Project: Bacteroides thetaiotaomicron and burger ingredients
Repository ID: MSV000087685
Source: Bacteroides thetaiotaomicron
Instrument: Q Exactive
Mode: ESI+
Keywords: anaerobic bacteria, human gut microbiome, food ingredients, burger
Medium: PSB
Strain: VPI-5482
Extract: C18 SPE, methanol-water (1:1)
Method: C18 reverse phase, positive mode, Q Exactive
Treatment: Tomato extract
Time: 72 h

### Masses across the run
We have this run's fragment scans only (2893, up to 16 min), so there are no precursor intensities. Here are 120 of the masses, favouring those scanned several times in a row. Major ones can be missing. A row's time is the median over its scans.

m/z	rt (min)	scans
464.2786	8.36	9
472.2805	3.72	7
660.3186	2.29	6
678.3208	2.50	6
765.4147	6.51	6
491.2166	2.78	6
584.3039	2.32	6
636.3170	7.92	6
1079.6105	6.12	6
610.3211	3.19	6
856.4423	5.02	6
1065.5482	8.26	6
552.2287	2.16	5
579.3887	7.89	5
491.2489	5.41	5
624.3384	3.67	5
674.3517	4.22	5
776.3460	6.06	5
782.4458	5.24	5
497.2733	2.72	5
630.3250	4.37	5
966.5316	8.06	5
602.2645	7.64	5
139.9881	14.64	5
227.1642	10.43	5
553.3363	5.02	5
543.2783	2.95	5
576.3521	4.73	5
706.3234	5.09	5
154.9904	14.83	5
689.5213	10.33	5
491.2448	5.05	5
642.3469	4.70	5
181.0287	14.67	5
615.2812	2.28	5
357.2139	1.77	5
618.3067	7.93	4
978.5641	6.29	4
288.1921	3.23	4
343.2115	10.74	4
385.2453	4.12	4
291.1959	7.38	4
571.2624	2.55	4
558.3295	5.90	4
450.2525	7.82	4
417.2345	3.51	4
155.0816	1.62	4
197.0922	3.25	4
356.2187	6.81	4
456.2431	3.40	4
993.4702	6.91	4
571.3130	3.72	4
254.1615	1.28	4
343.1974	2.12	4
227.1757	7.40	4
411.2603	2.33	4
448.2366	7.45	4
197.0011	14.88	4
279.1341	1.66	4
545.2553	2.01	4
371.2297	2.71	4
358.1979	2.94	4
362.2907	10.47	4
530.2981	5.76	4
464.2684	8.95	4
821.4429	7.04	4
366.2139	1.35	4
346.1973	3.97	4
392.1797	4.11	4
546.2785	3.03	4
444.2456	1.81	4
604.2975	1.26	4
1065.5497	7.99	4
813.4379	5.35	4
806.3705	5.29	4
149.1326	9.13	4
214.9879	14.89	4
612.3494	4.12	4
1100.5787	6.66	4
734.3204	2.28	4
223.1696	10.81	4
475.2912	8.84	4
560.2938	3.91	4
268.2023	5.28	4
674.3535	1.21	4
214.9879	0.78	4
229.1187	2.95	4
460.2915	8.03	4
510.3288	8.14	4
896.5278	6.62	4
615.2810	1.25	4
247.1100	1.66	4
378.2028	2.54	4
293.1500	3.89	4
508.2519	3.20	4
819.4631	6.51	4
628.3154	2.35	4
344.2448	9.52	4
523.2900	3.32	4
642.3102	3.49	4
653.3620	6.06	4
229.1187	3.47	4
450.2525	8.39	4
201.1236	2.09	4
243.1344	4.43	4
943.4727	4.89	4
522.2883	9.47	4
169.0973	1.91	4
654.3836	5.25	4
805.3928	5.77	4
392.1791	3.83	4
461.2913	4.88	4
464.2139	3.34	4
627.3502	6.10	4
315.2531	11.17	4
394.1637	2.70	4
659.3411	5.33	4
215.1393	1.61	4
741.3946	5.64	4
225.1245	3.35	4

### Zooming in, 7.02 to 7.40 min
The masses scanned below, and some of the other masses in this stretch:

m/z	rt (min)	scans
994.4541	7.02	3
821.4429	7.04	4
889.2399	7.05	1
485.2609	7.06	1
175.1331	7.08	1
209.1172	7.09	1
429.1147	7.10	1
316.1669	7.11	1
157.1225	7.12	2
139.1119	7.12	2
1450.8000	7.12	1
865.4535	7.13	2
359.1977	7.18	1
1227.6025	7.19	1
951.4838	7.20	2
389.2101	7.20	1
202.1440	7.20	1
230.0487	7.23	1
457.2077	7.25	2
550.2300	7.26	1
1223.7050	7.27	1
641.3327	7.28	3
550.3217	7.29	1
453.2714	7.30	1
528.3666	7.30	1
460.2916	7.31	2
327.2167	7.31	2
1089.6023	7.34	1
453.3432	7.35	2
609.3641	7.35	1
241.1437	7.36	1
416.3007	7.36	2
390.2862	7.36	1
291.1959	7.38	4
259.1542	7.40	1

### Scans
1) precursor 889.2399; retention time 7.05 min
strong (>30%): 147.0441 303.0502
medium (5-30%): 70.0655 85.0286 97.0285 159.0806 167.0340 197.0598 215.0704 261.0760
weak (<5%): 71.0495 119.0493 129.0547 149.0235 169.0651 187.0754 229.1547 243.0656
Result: The ion is C41H45O22+. Class: Flavonoids.
Peak assignments:
  85.0286: C4H5O2+
  97.0285: C5H5O2+
  147.0441: C9H7O2+
  159.0806: C11H11O+
  167.0340: C8H7O4+
  187.0754: C12H11O2+
  197.0598: C13H9O2+
  215.0704: C13H11O3+
  261.0760: C14H13O5+
  303.0502: C15H11O7+

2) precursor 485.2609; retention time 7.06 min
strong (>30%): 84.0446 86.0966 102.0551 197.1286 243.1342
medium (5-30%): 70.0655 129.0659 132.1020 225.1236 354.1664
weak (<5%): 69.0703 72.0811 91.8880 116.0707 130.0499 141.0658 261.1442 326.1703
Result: Likely formula C22H36N4O8 ([M+H]+, ion C22H37N4O8+). Class: Polypeptides.
Peak assignments:
  70.0655: C4H8N+
  84.0446: C4H6NO+
  86.0966: C5H12N+
  102.0551: C4H8NO2+
  129.0659: C5H9N2O2+
  130.0499: C5H8NO3+
  132.1020: C6H14NO2+
  141.0658: C6H9N2O2+
  197.1286: C10H17N2O2+
  225.1236: C11H17N2O3+
  243.1342: C11H19N2O4+
  326.1703: C15H24N3O5+
  354.1664: C16H24N3O6+

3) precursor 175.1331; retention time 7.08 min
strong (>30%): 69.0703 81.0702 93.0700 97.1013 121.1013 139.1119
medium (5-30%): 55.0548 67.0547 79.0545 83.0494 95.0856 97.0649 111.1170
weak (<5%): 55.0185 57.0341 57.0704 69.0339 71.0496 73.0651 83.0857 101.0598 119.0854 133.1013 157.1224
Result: Likely formula C9H18O3 ([M+H]+, ion C9H19O3+).
Peak assignments:
  55.0548: C4H7+
  67.0547: C5H7+
  69.0703: C5H9+
  71.0496: C4H7O+
  79.0545: C6H7+
  81.0702: C6H9+
  83.0494: C5H7O+
  93.0700: C7H9+
  95.0856: C7H11+
  97.0649: C6H9O+
  97.1013: C7H13+ loss of C2H6O3
  111.1170: C8H15+ loss of CH2O2 + H2O
  121.1013: C9H13+ loss of 3 H2O
  139.1119: C9H15O+ loss of 2 H2O
Structure candidates for C9H18O3 [M+H]+, most likely first:
  9-Hydroxynonanoic acid, O=C(O)CCCCCCCCO (0.11)
  Nonanoic acid, 3-hydroxy-, (S)-, CCCCCCC(O)CC(=O)O (0.04)
  other (0.85)

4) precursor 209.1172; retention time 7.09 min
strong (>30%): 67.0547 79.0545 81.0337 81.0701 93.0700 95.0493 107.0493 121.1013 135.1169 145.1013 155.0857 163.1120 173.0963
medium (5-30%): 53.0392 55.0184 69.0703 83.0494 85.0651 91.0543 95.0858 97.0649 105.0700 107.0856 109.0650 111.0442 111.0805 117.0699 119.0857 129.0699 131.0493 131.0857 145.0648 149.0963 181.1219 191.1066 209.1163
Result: The ion is C12H17O3+.
Peak assignments:
  53.0392: C4H5+
  55.0184: C3H3O+
  67.0547: C5H7+
  69.0703: C5H9+
  79.0545: C6H7+
  81.0337: C5H5O+
  81.0701: C6H9+
  83.0494: C5H7O+
  85.0651: C5H9O+
  91.0543: C7H7+
  93.0700: C7H9+
  95.0493: C6H7O+
  95.0858: C7H11+
  97.0649: C6H9O+
  105.0700: C8H9+
  107.0493: C7H7O+
  107.0856: C8H11+
  109.0650: C7H9O+
  111.0442: C6H7O2+ loss of C6H10O
  111.0805: C7H11O+ loss of C5H6O2
  117.0699: C9H9+ loss of C3H8O3
  119.0857: C9H11+ loss of C3H6O3
  121.1013: C9H13+ loss of C3H4O3
  129.0699: C10H9+
  131.0493: C9H7O+
  131.0857: C10H11+ loss of C2H6O3
  135.1169: C10H15+ loss of C2H2O3
  145.0648: C10H9O+
  145.1013: C11H13+ loss of CH2O2 + H2O
  149.0963: C10H13O+ loss of C2H4O2
  155.0857: C12H11+ loss of 3 H2O
  163.1120: C11H15O+ loss of CH2O2
  173.0963: C12H13O+ loss of 2 H2O
  181.1219: C11H17O2+ loss of CO
  191.1066: C12H15O2+ loss of H2O
  209.1163: C12H17O3+ (precursor)

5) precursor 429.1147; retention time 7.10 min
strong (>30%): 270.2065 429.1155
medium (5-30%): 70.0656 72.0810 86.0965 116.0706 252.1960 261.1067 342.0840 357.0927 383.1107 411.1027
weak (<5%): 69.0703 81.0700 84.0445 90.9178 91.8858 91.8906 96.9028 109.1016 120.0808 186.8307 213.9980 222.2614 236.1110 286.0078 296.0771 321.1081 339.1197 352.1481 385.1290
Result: By mass alone: 120.0808 C8H10N+, 116.0706 C5H10NO2+, 109.1016 C8H13+, 86.0965 C5H12N+, 84.0445 C4H6NO+, 81.0700 C6H9+, 72.0810 C4H10N+, 70.0656 C4H8N+, 69.0703 C5H9+. Often a marker: 86.0965 (leucine or isoleucine immonium), 70.0656 (proline immonium); isomers are possible. Ranked ion formulas (unconfirmed): C20H27BrN2NaO2+ 0.09. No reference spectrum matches.

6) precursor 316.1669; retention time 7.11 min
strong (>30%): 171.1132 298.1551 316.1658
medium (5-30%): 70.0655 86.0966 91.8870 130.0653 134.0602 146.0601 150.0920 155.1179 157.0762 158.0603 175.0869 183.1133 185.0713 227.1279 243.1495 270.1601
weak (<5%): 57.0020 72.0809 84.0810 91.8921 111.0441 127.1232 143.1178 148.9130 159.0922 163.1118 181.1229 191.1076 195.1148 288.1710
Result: [M+H]+ of C17H21N3O3; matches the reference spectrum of CC(C)CC1NC(=O)C2CC3(O)c4ccccc4NC3N2C1=O. A positional isomer or stereoisomer could give the same spectrum.
Peak assignments:
  84.0810: C5H10N+
  86.0966: C5H12N+
  127.1232: C7H15N2+
  130.0653: C9H8N+
  134.0602: C8H8NO+
  143.1178: C7H15N2O+
  146.0601: C9H8NO+
  150.0920: C9H12NO+
  155.1179: C8H15N2O+
  157.0762: C10H9N2+
  158.0603: C10H8NO+
  159.0922: C10H11N2+
  171.1132: C8H15N2O2+
  175.0869: C10H11N2O+
  183.1133: C9H15N2O2+
  185.0713: C11H9N2O+
  243.1495: C15H19N2O+ loss of C2H3NO2
  270.1601: C16H20N3O+ loss of CH2O2
  288.1710: C16H22N3O2+ loss of CO
  298.1551: C17H20N3O2+ loss of H2O
  316.1658: C17H22N3O3+ (precursor)

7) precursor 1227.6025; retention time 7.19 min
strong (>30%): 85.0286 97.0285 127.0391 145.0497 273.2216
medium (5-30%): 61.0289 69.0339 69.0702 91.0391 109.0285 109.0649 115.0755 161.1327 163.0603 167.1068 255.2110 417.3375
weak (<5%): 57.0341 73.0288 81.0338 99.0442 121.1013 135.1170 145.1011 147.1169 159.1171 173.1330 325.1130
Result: The ion is C57H95O28+. Class: Steroids and steroid derivatives.
Peak assignments:
  57.0341: C3H5O+
  61.0289: C2H5O2+
  69.0339: C4H5O+
  69.0702: C5H9+
  85.0286: C4H5O2+
  91.0391: C3H7O3+
  97.0285: C5H5O2+
  99.0442: C5H7O2+
  109.0285: C6H5O2+
  109.0649: C7H9O+
  115.0755: C6H11O2+
  127.0391: C6H7O3+
  145.0497: C6H9O4+
  147.1169: C11H15+
  161.1327: C12H17+
  163.0603: C6H11O5+
  167.1068: C10H15O2+
  255.2110: C19H27+
  273.2216: C19H29O+
  417.3375: C27H45O3+

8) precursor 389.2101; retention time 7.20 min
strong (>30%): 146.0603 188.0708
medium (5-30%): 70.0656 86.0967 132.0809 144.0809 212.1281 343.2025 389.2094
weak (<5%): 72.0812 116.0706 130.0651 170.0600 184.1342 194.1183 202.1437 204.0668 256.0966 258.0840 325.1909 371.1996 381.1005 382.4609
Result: By mass alone: 144.0809 C10H10N+, 132.0809 C9H10N+, 86.0967 C5H12N+, 70.0656 C4H8N+. Ranked ion formulas (unconfirmed): C18H33N2O5S+ 0.13. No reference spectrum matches.

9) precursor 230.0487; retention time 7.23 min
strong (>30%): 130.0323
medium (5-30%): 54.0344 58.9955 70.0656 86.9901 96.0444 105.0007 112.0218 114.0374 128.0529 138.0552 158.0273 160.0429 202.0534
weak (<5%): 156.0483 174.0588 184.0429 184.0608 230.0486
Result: Ion formula probably C9H12NO4S+.
Peak assignments:
  54.0344: C3H4N+
  58.9955: C2H3S+
  70.0656: C4H8N+
  86.9901: C3H3OS+
  96.0444: C5H6NO+
  105.0007: C3H5O2S+
  112.0218: C5H6NS+
  114.0374: C5H8NS+
  128.0529: C6H10NS+
  130.0323: C5H8NOS+
  138.0552: C7H8NO2+ loss of C2H4O2S
  158.0273: C6H8NO2S+ loss of C3H4O2
  160.0429: C6H10NO2S+ loss of C3H2O2
  184.0608: C8H10NO4+ loss of CH2S
  202.0534: C8H12NO3S+ loss of CO
  230.0486: C9H12NO4S+ (precursor)

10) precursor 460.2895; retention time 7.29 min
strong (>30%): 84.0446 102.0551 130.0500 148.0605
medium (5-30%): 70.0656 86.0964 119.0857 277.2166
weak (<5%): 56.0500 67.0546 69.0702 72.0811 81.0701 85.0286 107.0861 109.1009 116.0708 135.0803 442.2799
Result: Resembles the [M+H]+ spectrum of 3-hydroxyhexadecanoyl glutamic acid (CCCCCCCCCCCCCC(O)CC(=O)NC(CCC(=O)O)C(=O)O, m/z 402.2850); the precursor differs by +C2H2O2. So [M+H]+ of C23H41NO8. Treat the relationship as a lead only.
Peak assignments:
  67.0546: C5H7+
  69.0702: C5H9+
  81.0701: C6H9+
  84.0446: C4H6NO+
  85.0286: C4H5O2+
  102.0551: C4H8NO2+
  107.0861: C8H11+
  109.1009: C8H13+
  130.0500: C5H8NO3+
  148.0605: C5H10NO4+
  277.2166: C18H29O2+
  442.2799: C23H40NO7+ loss of H2O

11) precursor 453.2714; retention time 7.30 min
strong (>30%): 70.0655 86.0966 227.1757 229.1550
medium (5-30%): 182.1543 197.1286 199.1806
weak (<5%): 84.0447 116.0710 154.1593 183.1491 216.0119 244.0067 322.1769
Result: The ion is C22H37N4O6+.
Peak assignments:
  70.0655: C4H8N+
  86.0966: C5H12N+
  116.0710: C5H10NO2+
  154.1593: C10H20N+
  182.1543: C11H20NO+
  197.1286: C10H17N2O2+
  199.1806: C11H23N2O+
  227.1757: C12H23N2O2+
  229.1550: C11H21N2O3+

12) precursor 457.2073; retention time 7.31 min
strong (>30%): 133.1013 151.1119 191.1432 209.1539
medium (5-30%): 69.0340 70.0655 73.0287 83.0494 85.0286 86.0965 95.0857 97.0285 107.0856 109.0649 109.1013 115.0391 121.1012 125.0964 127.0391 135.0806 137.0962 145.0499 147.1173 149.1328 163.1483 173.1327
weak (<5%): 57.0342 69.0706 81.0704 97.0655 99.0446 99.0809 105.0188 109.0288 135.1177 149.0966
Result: The ion is C22H33O10+.
Peak assignments:
  69.0340: C4H5O+
  73.0287: C3H5O2+
  83.0494: C5H7O+
  85.0286: C4H5O2+
  95.0857: C7H11+
  97.0285: C5H5O2+
  105.0188: C3H5O4+
  107.0856: C8H11+
  109.0288: C6H5O2+
  109.0649: C7H9O+
  109.1013: C8H13+
  115.0391: C5H7O3+
  121.1012: C9H13+
  125.0964: C8H13O+
  127.0391: C6H7O3+
  133.1013: C10H13+
  135.0806: C9H11O+
  137.0962: C9H13O+
  145.0499: C6H9O4+
  147.1173: C11H15+
  149.0966: C10H13O+
  149.1328: C11H17+
  151.1119: C10H15O+
  163.1483: C12H19+
  173.1327: C13H17+
  191.1432: C13H19O+
  209.1539: C13H21O2+

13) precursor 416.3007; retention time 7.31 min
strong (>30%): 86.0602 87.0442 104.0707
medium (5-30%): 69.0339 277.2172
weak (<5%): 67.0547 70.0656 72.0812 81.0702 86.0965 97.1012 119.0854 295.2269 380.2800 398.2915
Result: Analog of 3-hydroxyhexadecanoyl GABA (CCCCCCCCCCCCCC(O)CC(=O)NCCCC(=O)O); mass difference +58.0055, +C2H2O2. Formula C22H41NO6, [M+H]+. The scaffold is a hypothesis.
Peak assignments:
  67.0547: C5H7+
  69.0339: C4H5O+
  81.0702: C6H9+
  86.0602: C4H8NO+
  87.0442: C4H7O2+
  97.1012: C7H13+
  104.0707: C4H10NO2+
  295.2269: C18H31O3+
  380.2800: C22H38NO4+ loss of 2 H2O
  398.2915: C22H40NO5+ loss of H2O

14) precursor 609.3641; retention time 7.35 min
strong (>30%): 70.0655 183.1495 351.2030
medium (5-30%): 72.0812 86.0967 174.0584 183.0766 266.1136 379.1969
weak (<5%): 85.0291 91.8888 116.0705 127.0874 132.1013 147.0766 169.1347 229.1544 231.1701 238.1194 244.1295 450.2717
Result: Likely formula C29H48N6O8 ([M+H]+, ion C29H49N6O8+).
Peak assignments:
  70.0655: C4H8N+
  72.0812: C4H10N+
  86.0967: C5H12N+
  183.0766: C8H11N2O3+
  183.1495: C10H19N2O+
  231.1701: C11H23N2O3+
  266.1136: C12H16N3O4+
  351.2030: C17H27N4O4+
  379.1969: C18H27N4O5+

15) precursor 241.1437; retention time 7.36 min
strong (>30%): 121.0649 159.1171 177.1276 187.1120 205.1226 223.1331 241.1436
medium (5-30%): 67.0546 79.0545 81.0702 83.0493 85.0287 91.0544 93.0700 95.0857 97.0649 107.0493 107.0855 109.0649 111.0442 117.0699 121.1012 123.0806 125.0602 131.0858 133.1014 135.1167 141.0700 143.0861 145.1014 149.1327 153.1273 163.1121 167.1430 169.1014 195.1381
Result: The ion is C13H21O4+.
Peak assignments:
  67.0546: C5H7+
  79.0545: C6H7+
  81.0702: C6H9+
  83.0493: C5H7O+
  85.0287: C4H5O2+
  91.0544: C7H7+
  93.0700: C7H9+
  95.0857: C7H11+
  97.0649: C6H9O+
  107.0493: C7H7O+
  107.0855: C8H11+
  109.0649: C7H9O+
  111.0442: C6H7O2+
  117.0699: C9H9+
  121.0649: C8H9O+
  121.1012: C9H13+
  123.0806: C8H11O+
  125.0602: C7H9O2+
  131.0858: C10H11+
  133.1014: C10H13+
  135.1167: C10H15+
  141.0700: C11H9+
  143.0861: C11H11+
  145.1014: C11H13+
  149.1327: C11H17+ loss of C2H4O4
  153.1273: C10H17O+ loss of C3H4O3
  159.1171: C12H15+
  163.1121: C11H15O+ loss of C2H6O3
  167.1430: C11H19O+ loss of C2H2O3
  169.1014: C13H13+
  177.1276: C12H17O+ loss of CH2O2 + H2O
  187.1120: C13H15O+ loss of 3 H2O
  195.1381: C12H19O2+ loss of CH2O2
  205.1226: C13H17O2+ loss of 2 H2O
  223.1331: C13H19O3+ loss of H2O
  241.1436: C13H21O4+ (precursor)

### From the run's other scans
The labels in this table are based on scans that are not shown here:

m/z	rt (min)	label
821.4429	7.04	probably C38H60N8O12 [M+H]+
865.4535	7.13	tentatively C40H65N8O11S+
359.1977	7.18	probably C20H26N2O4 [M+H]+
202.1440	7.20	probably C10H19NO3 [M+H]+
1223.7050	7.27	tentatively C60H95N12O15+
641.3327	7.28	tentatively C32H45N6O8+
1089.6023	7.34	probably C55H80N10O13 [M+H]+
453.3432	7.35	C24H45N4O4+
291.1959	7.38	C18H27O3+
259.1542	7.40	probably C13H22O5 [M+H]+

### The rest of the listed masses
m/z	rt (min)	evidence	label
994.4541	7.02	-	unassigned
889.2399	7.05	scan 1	C41H45O22+
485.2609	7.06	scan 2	probably C22H36N4O8 [M+H]+
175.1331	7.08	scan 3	probably C9H18O3 [M+H]+
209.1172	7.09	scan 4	C12H17O3+
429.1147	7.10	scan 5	unassigned
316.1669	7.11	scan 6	putatively CC(C)CC1NC(=O)C2CC3(O)c4ccccc4NC3N2C1=O or an isomer, C17H21N3O3 [M+H]+
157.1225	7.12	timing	probably [M+H-H2O]+ of the molecule that gives 175.1331 (C9H18O3)
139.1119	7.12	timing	probably [M+H-2H2O]+ of the molecule that gives 175.1331 (C9H18O3)
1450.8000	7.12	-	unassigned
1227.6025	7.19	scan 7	C57H95O28+
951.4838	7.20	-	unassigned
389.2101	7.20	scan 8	unassigned
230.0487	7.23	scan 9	tentatively C9H12NO4S+
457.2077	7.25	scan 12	C22H33O10+
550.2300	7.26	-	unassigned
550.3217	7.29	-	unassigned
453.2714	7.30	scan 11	C22H37N4O6+
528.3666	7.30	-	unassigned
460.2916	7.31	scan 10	probably C23H41NO8 [M+H]+
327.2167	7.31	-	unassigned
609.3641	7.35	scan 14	probably C29H48N6O8 [M+H]+
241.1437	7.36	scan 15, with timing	probably [M+H-H2O]+ of the molecule that gives 259.1542 (C13H22O5)
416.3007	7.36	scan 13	probably C22H41NO6 [M+H]+
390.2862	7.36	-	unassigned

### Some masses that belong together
- At 7.08 min, 3 masses probably come from one molecule, C9H18O3: 175.1331 [M+H]+, 157.1225 [M+H-H2O]+ and 139.1119 [M+H-2H2O]+.
- At 7.40 min, 2 masses probably come from one molecule, C13H22O5: 259.1542 [M+H]+ and 241.1437 [M+H-H2O]+.